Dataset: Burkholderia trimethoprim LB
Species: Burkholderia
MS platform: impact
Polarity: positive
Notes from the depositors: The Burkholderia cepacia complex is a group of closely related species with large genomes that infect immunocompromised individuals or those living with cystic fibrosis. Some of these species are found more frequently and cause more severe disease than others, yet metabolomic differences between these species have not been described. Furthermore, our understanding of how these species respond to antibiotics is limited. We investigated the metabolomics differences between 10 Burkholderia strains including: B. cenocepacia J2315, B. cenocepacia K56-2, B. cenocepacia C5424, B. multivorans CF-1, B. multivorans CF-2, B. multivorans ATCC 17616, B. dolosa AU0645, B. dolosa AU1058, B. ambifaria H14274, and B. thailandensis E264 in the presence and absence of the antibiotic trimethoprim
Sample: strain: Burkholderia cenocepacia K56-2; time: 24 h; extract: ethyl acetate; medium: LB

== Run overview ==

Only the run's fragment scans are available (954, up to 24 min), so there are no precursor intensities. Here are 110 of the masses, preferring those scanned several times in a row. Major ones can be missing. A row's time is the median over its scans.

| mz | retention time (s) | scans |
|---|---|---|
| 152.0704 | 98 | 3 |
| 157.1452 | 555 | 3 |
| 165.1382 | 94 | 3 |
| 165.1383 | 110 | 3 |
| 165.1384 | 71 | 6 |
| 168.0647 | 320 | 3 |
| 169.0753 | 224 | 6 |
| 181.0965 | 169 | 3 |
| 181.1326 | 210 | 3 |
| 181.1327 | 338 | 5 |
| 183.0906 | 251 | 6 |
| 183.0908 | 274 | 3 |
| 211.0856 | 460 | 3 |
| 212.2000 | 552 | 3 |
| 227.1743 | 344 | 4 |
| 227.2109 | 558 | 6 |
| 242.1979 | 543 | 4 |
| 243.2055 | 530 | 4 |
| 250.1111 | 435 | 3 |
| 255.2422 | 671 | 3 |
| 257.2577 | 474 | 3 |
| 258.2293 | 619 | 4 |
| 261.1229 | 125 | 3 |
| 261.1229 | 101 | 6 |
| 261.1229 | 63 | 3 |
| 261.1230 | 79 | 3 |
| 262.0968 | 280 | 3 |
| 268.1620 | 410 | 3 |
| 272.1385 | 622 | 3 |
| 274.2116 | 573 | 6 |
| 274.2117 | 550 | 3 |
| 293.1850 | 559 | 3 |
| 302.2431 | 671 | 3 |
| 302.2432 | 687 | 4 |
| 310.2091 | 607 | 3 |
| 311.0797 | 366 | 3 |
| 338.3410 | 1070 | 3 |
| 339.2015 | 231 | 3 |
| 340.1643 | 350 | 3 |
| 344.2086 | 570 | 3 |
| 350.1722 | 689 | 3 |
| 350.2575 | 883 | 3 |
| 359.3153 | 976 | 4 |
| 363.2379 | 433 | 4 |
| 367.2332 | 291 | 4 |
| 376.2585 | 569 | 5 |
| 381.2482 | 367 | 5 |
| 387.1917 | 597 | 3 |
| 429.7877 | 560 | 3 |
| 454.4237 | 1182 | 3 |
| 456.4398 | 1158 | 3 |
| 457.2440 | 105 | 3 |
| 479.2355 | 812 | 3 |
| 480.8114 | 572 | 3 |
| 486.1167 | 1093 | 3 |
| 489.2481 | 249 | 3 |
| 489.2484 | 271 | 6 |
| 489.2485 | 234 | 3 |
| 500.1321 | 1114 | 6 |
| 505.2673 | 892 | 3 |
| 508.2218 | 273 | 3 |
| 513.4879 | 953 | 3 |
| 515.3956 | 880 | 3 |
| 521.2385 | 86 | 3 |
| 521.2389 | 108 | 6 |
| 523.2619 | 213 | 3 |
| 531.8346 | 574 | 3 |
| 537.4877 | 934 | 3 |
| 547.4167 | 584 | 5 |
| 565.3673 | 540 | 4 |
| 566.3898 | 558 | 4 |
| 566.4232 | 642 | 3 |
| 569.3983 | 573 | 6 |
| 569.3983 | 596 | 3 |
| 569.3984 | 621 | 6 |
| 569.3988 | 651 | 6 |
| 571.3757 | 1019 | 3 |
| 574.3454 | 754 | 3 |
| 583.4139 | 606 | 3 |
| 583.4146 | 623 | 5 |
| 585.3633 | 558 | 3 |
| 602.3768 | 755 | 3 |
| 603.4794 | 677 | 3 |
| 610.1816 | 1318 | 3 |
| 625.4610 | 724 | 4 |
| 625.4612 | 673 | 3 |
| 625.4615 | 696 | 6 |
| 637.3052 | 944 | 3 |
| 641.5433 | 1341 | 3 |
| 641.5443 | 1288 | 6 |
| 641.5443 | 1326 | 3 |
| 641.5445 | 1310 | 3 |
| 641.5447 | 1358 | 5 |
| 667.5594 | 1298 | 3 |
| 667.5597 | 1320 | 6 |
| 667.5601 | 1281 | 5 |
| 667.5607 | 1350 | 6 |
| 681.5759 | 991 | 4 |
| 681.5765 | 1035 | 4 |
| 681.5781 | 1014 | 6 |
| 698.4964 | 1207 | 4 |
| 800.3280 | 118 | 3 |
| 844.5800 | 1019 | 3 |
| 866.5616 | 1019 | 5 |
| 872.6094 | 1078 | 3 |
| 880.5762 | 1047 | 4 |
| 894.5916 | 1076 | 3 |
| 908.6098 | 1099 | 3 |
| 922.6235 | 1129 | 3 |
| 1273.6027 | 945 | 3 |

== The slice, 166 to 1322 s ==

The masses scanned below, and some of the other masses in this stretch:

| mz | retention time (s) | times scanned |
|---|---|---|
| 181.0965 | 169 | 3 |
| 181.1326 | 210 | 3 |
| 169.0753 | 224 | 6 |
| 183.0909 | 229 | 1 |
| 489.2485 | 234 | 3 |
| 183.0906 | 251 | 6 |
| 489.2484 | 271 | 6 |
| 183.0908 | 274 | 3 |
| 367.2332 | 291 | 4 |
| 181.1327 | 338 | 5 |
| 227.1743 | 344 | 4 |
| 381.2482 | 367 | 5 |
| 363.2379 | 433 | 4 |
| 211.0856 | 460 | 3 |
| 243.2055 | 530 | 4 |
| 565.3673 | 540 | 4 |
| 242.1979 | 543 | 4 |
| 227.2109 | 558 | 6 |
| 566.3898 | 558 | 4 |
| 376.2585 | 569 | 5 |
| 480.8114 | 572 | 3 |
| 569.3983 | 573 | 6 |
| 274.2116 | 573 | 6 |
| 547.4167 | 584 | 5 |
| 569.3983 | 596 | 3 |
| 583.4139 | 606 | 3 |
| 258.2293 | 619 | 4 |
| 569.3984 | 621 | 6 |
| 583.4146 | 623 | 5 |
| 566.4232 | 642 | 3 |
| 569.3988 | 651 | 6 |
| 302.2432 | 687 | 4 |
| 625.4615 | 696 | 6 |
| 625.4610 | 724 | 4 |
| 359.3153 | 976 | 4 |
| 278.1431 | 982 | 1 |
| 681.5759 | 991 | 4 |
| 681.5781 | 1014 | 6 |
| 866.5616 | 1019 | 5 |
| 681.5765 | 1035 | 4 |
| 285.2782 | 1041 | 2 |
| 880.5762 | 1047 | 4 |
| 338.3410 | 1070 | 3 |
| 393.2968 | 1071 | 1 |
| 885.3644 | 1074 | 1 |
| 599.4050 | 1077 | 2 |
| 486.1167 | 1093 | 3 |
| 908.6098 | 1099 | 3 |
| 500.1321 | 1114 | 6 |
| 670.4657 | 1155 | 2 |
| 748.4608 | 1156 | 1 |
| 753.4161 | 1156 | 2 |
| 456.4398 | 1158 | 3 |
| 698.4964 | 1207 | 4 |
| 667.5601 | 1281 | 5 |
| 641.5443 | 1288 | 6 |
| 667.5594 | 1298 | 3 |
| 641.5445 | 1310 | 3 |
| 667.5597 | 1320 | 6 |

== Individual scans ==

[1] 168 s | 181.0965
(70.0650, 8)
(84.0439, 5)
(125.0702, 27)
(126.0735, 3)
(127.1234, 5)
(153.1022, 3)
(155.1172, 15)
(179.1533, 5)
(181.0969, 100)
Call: Ion formula C9H13N2O2+; adduct and structure open. Confidence 0.99.
Peaks: 181.0969 C9H13N2O2+ precursor; 153.1022 C8H13N2O+ (CO lost); 125.0702 C6H9N2O+ (C3H4O lost); 84.0439 C4H6NO+ (C5H7NO lost); 70.0650 C4H8N+

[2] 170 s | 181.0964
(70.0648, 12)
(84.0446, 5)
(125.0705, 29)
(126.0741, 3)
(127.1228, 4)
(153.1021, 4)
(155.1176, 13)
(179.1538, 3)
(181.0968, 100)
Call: Ion formula C9H13N2O2+; adduct and structure open. Confidence 0.99.
Peaks: 181.0968 C9H13N2O2+ precursor; 153.1021 C8H13N2O+ (CO lost); 125.0705 C6H9N2O+ (C3H4O lost); 84.0446 C4H6NO+ (C5H7NO lost); 70.0648 C4H8N+

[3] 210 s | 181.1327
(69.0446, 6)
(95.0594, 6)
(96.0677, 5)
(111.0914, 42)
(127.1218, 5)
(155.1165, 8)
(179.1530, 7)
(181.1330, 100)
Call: Ion C10H17N2O+, likely [M+H]+ of C10H16N2O; structure open. Confidence 0.91. Likely class: Azoles.
Peaks: 181.1330 C10H17N2O+ precursor; 155.1165 C8H15N2O+ (C2H2 lost); 127.1218 C7H15N2+ (C3H2O lost); 111.0914 C6H11N2+ (C4H6O lost); 95.0594 C5H7N2+ (C5H10O lost); 69.0446 C3H5N2+

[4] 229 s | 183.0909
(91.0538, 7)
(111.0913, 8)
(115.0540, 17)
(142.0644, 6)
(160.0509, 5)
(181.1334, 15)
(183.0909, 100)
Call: Ion formula C12H11N2+; adduct and structure open. Confidence 0.96.
Peaks: 183.0909 C12H11N2+ precursor; 142.0644 C10H8N+ (C2H3N lost); 115.0540 C9H7+ (C3H4N2 lost); 91.0538 C7H7+ (C5H4N2 lost)

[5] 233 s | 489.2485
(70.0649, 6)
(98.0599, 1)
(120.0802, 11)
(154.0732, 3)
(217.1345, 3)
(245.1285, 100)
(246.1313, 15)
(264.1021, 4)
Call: Ion formula C28H33N4O4+; adduct and structure open. Confidence 1.00. Likely class: Carboxylic acids and derivatives.
Peaks: 245.1285 C14H17N2O2+; 120.0802 C8H10N+; 70.0649 C4H8N+

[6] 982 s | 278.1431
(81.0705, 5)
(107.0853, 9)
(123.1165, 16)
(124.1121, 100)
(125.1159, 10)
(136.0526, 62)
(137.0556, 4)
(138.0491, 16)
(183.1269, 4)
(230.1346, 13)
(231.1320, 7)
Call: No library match. No confident formula. Small ions: 124.1121 C8H14N+, 123.1165 C9H15+, 107.0853 C8H11+.

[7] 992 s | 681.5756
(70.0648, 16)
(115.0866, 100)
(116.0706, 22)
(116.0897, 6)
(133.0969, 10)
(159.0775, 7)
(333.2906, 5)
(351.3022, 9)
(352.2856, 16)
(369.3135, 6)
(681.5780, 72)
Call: Tentatively CCCCCCCCCCCCCC(CC(=O)NC(CCCN)C(=O)O)OC(=O)CC(O)CCCCCCCC1CC1CCCCCC or a related isomer (C40H76N2O6, [M+H]+). Confidence 0.53. Likely class: Carboxylic acids and derivatives.
Peaks: 681.5780 C40H77N2O6+ precursor; 369.3135 C26H41O+; 351.3022 C26H39+; 333.2906 C21H37N2O+; 133.0969 C5H13N2O2+; 116.0706 C5H10NO2+; 115.0866 C5H11N2O+; 70.0648 C4H8N+

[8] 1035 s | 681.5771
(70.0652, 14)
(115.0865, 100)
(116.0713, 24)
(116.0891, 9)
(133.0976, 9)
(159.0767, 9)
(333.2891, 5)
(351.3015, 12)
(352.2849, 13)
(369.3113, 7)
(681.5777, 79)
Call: Tentatively CCCCCCCCCCCCCC(CC(=O)NC(CCCN)C(=O)O)OC(=O)CC(O)CCCCCCCC1CC1CCCCCC or a related isomer (C40H76N2O6, [M+H]+). Confidence 0.53. Likely class: Carboxylic acids and derivatives.
Peaks: 681.5777 C40H77N2O6+ precursor; 369.3113 C21H41N2O3+; 352.2849 C21H38NO3+; 333.2891 C21H37N2O+; 159.0767 C6H11N2O3+; 133.0976 C5H13N2O2+; 115.0865 C5H11N2O+; 70.0652 C4H8N+

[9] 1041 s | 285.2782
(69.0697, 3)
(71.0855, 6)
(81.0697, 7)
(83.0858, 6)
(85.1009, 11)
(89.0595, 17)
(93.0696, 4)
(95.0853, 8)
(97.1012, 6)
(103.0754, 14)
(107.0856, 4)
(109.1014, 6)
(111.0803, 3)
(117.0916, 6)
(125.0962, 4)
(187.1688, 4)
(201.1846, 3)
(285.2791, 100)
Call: Tentatively stearic acid, CCCCCCCCCCCCCCCCCC(=O)O or a related isomer (C18H36O2, [M+H]+). Confidence 0.54. Likely class: Fatty Acyls.
Peaks: 285.2791 C18H37O2+ precursor; 201.1846 C12H25O2+ (C6H12 lost); 187.1688 C11H23O2+ (C7H14 lost); 125.0962 C8H13O+; 117.0916 C6H13O2+; 111.0803 C7H11O+; 109.1014 C8H13+; 107.0856 C8H11+; 103.0754 C5H11O2+; 97.1012 C7H13+; 95.0853 C7H11+; 93.0696 C7H9+; 85.1009 C6H13+; 83.0858 C6H11+; 81.0697 C6H9+; 71.0855 C5H11+; 69.0697 C5H9+

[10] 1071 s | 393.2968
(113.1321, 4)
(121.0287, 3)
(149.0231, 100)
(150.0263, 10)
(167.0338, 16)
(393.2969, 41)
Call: Ion C22H42NaO4+, likely [M+Na]+ of C22H42O4; structure open.

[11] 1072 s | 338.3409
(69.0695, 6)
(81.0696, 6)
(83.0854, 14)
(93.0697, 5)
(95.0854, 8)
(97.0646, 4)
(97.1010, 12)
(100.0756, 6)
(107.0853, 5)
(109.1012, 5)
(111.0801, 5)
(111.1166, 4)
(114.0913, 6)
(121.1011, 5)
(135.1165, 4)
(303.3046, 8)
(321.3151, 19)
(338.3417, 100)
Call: Ion C22H44NO+, likely [M+H]+ of C22H43NO; structure open. Confidence 0.96. Likely class: Fatty Acyls.
Peaks: 338.3417 C22H44NO+ precursor; 321.3151 C22H41O+ (NH3 lost); 303.3046 C22H39+ (H2O + NH3 lost); 135.1165 C10H15+; 121.1011 C9H13+; 114.0913 C6H12NO+; 111.1166 C8H15+; 111.0801 C7H11O+; 109.1012 C8H13+; 107.0853 C8H11+; 100.0756 C5H10NO+; 97.1010 C7H13+; 97.0646 C6H9O+; 95.0854 C7H11+; 93.0697 C7H9+; 83.0854 C6H11+; 81.0696 C6H9+; 69.0695 C5H9+

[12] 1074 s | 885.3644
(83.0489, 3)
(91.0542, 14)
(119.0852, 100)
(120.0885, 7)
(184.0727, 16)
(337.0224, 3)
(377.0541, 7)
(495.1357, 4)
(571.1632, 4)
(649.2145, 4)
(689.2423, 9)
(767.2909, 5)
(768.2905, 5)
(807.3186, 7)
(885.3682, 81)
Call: Tentatively CC(C)(c1ccccc1)c1ccc(OP2(=O)OCC3(CO2)COP(=O)(Oc2ccc(C(C)(C)c4ccccc4)cc2C(C)(C)c2ccccc2)OC3)c(C(C)(C)c2ccccc2)c1 (C53H58O8P2, [M+H]+). This scan alone may not settle the call. Confidence 0.52.
Ranked candidates for C53H58O8P2 [M+H]+: CC(C)(c1ccccc1)c1ccc(OP2(=O)OCC3(CO2)COP(=O)(Oc2ccc(C(C)(C)c4ccccc4)cc2C(C)(C)c2ccccc2)OC3)c(C(C)(C)c2ccccc2)c1 (52%); other (48%)
Peaks: 885.3682 C53H59O8P2+ precursor; 807.3186 C47H53O8P2+ (C6H6 lost); 649.2145 C42H34O5P+; 119.0852 C9H11+; 91.0542 C7H7+

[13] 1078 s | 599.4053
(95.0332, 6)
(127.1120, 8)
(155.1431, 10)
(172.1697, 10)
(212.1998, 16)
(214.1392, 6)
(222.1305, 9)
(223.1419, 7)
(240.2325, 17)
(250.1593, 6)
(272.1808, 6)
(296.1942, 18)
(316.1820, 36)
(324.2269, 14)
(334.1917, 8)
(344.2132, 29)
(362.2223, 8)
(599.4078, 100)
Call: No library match. No confident formula. Small ions: 172.1697 C10H22NO+, 155.1431 C10H19O+, 127.1120 C8H15O+.

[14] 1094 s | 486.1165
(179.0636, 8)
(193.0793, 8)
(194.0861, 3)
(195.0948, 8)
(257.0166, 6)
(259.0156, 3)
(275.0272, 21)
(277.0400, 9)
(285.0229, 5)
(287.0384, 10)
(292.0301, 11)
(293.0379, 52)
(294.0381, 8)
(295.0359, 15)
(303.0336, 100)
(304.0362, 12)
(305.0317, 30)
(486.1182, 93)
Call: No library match. Tentative formulas, best first: C19H24N3O10S+ 0.13.

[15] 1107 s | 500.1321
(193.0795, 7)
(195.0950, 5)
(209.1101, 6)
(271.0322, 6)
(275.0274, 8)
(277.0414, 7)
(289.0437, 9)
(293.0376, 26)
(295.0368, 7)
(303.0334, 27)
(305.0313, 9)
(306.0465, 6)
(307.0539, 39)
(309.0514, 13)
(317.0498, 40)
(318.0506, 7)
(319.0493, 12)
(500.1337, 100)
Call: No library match. Tentative formulas, best first: C20H26N3O10S+ 0.08.

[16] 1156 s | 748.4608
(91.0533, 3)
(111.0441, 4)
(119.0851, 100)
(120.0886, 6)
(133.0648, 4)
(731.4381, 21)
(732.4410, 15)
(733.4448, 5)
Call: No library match. Tentative formulas, best first: C45H63N3NaO5+ 0.14. Small ions: 119.0851 C9H11+.

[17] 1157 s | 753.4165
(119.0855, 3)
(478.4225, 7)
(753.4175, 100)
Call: Likely siloxane background ion. This scan alone may not settle the call. Confidence 0.93.

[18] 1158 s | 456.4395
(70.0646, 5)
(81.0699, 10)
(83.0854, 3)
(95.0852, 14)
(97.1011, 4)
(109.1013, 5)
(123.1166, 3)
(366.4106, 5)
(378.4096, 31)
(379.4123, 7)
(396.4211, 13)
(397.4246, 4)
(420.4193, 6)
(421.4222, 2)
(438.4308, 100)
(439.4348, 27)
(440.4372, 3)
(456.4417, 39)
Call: Likely the lipid Cer 28:0;O2 (C28H57NO3, [M+H]+). Confidence 0.85.
Peaks: 456.4417 C28H58NO3+ precursor; 438.4308 C28H56NO2+ (H2O lost); 420.4193 C28H54NO+ (2 H2O lost); 396.4211 C26H54NO+ (C2H4O2 lost); 378.4096 C26H52N+ (C2H6O3 lost); 366.4106 C25H52N+ (C3H6O3 lost); 109.1013 C8H13+; 95.0852 C7H11+; 81.0699 C6H9+; 70.0646 C4H8N+

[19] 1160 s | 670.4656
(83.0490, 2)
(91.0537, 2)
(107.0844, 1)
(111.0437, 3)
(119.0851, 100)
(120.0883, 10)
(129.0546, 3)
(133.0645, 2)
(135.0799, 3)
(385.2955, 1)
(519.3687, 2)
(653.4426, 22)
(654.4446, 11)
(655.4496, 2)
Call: Best ion formula, uncertain: C40H64NO7+. Confidence 0.77.
Peaks: 653.4426 C40H61O7+ (NH3 lost); 119.0851 C9H11+

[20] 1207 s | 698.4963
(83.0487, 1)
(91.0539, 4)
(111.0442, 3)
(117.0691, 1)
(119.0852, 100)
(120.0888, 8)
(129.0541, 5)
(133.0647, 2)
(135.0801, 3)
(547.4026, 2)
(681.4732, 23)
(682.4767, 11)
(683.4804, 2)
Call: Ion C42H68NO7+, likely [M+NH4]+ of C42H64O7; structure open. Confidence 0.72.
Ranked candidates for C42H64O7 [M+NH4]+: CCCCCCCCCCCCCCCCCC(=O)OCC(O)C1OC(c2ccc(C)c(C)c2)OC2COC(c3ccc(C)c(C)c3)OC21 (33%); other (67%)
Peaks: 681.4732 C42H65O7+ (NH3 lost); 129.0541 C6H9O3+; 119.0852 C9H11+

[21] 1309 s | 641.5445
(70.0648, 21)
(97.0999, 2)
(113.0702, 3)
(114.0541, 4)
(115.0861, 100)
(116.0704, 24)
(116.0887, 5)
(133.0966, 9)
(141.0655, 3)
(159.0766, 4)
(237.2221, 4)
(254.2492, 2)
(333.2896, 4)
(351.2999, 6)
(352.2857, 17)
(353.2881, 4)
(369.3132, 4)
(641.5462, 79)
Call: Ion C37H73N2O6+, likely [M+H]+ of C37H72N2O6; structure open. Confidence 0.84. Likely class: Carboxylic acids and derivatives.
Peaks: 641.5462 C37H73N2O6+ precursor; 351.2999 C21H39N2O2+; 333.2896 C21H37N2O+; 159.0766 C6H11N2O3+; 133.0966 C5H13N2O2+; 116.0704 C5H10NO2+; 115.0861 C5H11N2O+; 70.0648 C4H8N+

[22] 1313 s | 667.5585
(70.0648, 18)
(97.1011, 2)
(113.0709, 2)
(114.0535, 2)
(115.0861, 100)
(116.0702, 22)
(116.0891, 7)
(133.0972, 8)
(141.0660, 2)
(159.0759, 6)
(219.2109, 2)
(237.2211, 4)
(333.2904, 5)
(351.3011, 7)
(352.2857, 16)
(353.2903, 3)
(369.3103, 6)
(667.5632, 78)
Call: Ion C39H75N2O6+, likely [M+H]+ of C39H74N2O6; structure open. Confidence 0.88. Likely class: Carboxylic acids and derivatives.
Ranked candidates for C39H74N2O6 [M+H]+: CCCCCCC=CCCCCCCCC(O)CC(=O)OC(CCCCCCCCCCCCC)CC(=O)NC(CCCN)C(=O)O (in silico) (11%); other (89%)
Peaks: 667.5632 C39H75N2O6+ precursor; 369.3103 C21H41N2O3+; 351.3011 C21H39N2O2+; 333.2904 C21H37N2O+; 159.0759 C6H11N2O3+; 133.0972 C5H13N2O2+; 116.0702 C5H10NO2+; 115.0861 C5H11N2O+; 70.0648 C4H8N+

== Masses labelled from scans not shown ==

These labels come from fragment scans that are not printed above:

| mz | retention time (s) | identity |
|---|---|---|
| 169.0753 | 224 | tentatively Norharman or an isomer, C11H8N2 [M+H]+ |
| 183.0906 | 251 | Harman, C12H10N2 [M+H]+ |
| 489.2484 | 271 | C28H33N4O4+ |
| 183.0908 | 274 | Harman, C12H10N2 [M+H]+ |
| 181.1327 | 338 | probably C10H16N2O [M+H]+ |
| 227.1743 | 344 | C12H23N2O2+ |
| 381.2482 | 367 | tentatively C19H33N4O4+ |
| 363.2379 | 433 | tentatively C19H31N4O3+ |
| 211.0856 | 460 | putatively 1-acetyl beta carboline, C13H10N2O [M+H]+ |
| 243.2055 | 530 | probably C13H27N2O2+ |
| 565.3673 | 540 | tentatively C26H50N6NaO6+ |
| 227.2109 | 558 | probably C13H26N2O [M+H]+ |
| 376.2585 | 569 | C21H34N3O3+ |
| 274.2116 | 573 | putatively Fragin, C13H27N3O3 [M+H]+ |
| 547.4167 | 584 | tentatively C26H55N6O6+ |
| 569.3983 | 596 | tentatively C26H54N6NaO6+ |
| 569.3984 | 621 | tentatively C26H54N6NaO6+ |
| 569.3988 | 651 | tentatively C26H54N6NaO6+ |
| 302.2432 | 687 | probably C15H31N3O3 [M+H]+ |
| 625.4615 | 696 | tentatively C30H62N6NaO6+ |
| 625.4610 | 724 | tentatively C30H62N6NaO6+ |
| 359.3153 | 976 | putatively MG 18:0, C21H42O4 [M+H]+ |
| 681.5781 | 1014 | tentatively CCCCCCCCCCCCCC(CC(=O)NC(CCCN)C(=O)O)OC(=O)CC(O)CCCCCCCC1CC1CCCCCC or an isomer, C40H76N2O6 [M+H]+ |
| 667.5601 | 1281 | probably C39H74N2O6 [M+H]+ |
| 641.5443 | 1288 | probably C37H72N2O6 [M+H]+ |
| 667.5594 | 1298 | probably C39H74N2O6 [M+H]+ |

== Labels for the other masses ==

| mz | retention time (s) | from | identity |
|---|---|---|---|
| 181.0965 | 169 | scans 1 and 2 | C9H13N2O2+ |
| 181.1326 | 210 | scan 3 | probably C10H16N2O [M+H]+ |
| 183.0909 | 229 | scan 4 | C12H11N2+ |
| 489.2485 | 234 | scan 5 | C28H33N4O4+ |
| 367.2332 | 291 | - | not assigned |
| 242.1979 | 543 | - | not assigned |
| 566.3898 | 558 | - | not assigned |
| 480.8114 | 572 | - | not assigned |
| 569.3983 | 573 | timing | probably [2M+Na]+ of the molecule that gives 274.2116 (putatively Fragin) |
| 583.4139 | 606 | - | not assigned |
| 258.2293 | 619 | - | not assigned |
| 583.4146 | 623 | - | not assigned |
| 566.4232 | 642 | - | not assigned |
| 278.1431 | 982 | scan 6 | not assigned |
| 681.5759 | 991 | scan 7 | tentatively CCCCCCCCCCCCCC(CC(=O)NC(CCCN)C(=O)O)OC(=O)CC(O)CCCCCCCC1CC1CCCCCC or an isomer, C40H76N2O6 [M+H]+ |
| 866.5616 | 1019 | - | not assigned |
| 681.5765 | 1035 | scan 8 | tentatively CCCCCCCCCCCCCC(CC(=O)NC(CCCN)C(=O)O)OC(=O)CC(O)CCCCCCCC1CC1CCCCCC or an isomer, C40H76N2O6 [M+H]+ |
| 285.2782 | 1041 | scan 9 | tentatively stearic acid or an isomer, C18H36O2 [M+H]+ |
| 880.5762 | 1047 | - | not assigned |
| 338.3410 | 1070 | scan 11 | probably C22H43NO [M+H]+ |
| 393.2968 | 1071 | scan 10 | probably C22H42O4 [M+Na]+ |
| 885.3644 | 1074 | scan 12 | tentatively CC(C)(c1ccccc1)c1ccc(OP2(=O)OCC3(CO2)COP(=O)(Oc2ccc(C(C)(C)c4ccccc4)cc2C(C)(C)c2ccccc2)OC3)c(C(C)(C)c2ccccc2)c1, C53H58O8P2 [M+H]+, usually a lab contaminant |
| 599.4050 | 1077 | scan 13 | not assigned |
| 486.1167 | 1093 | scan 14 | not assigned |
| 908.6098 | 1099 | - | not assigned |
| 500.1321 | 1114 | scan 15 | not assigned |
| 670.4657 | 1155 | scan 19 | tentatively C40H64NO7+ |
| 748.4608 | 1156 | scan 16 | not assigned |
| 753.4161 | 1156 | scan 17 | probably a siloxane background ion |
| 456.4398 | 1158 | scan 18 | likely Cer 28:0;O2, C28H57NO3 [M+H]+ |
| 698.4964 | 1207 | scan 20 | probably C42H64O7 [M+NH4]+ |
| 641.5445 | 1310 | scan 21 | probably C37H72N2O6 [M+H]+ |
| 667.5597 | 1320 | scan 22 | probably C39H74N2O6 [M+H]+ |

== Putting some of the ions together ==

- At 573 s, 2 masses probably come from one molecule, putatively Fragin (C13H27N3O3): 274.2116 [M+H]+ and 569.3983 [2M+Na]+.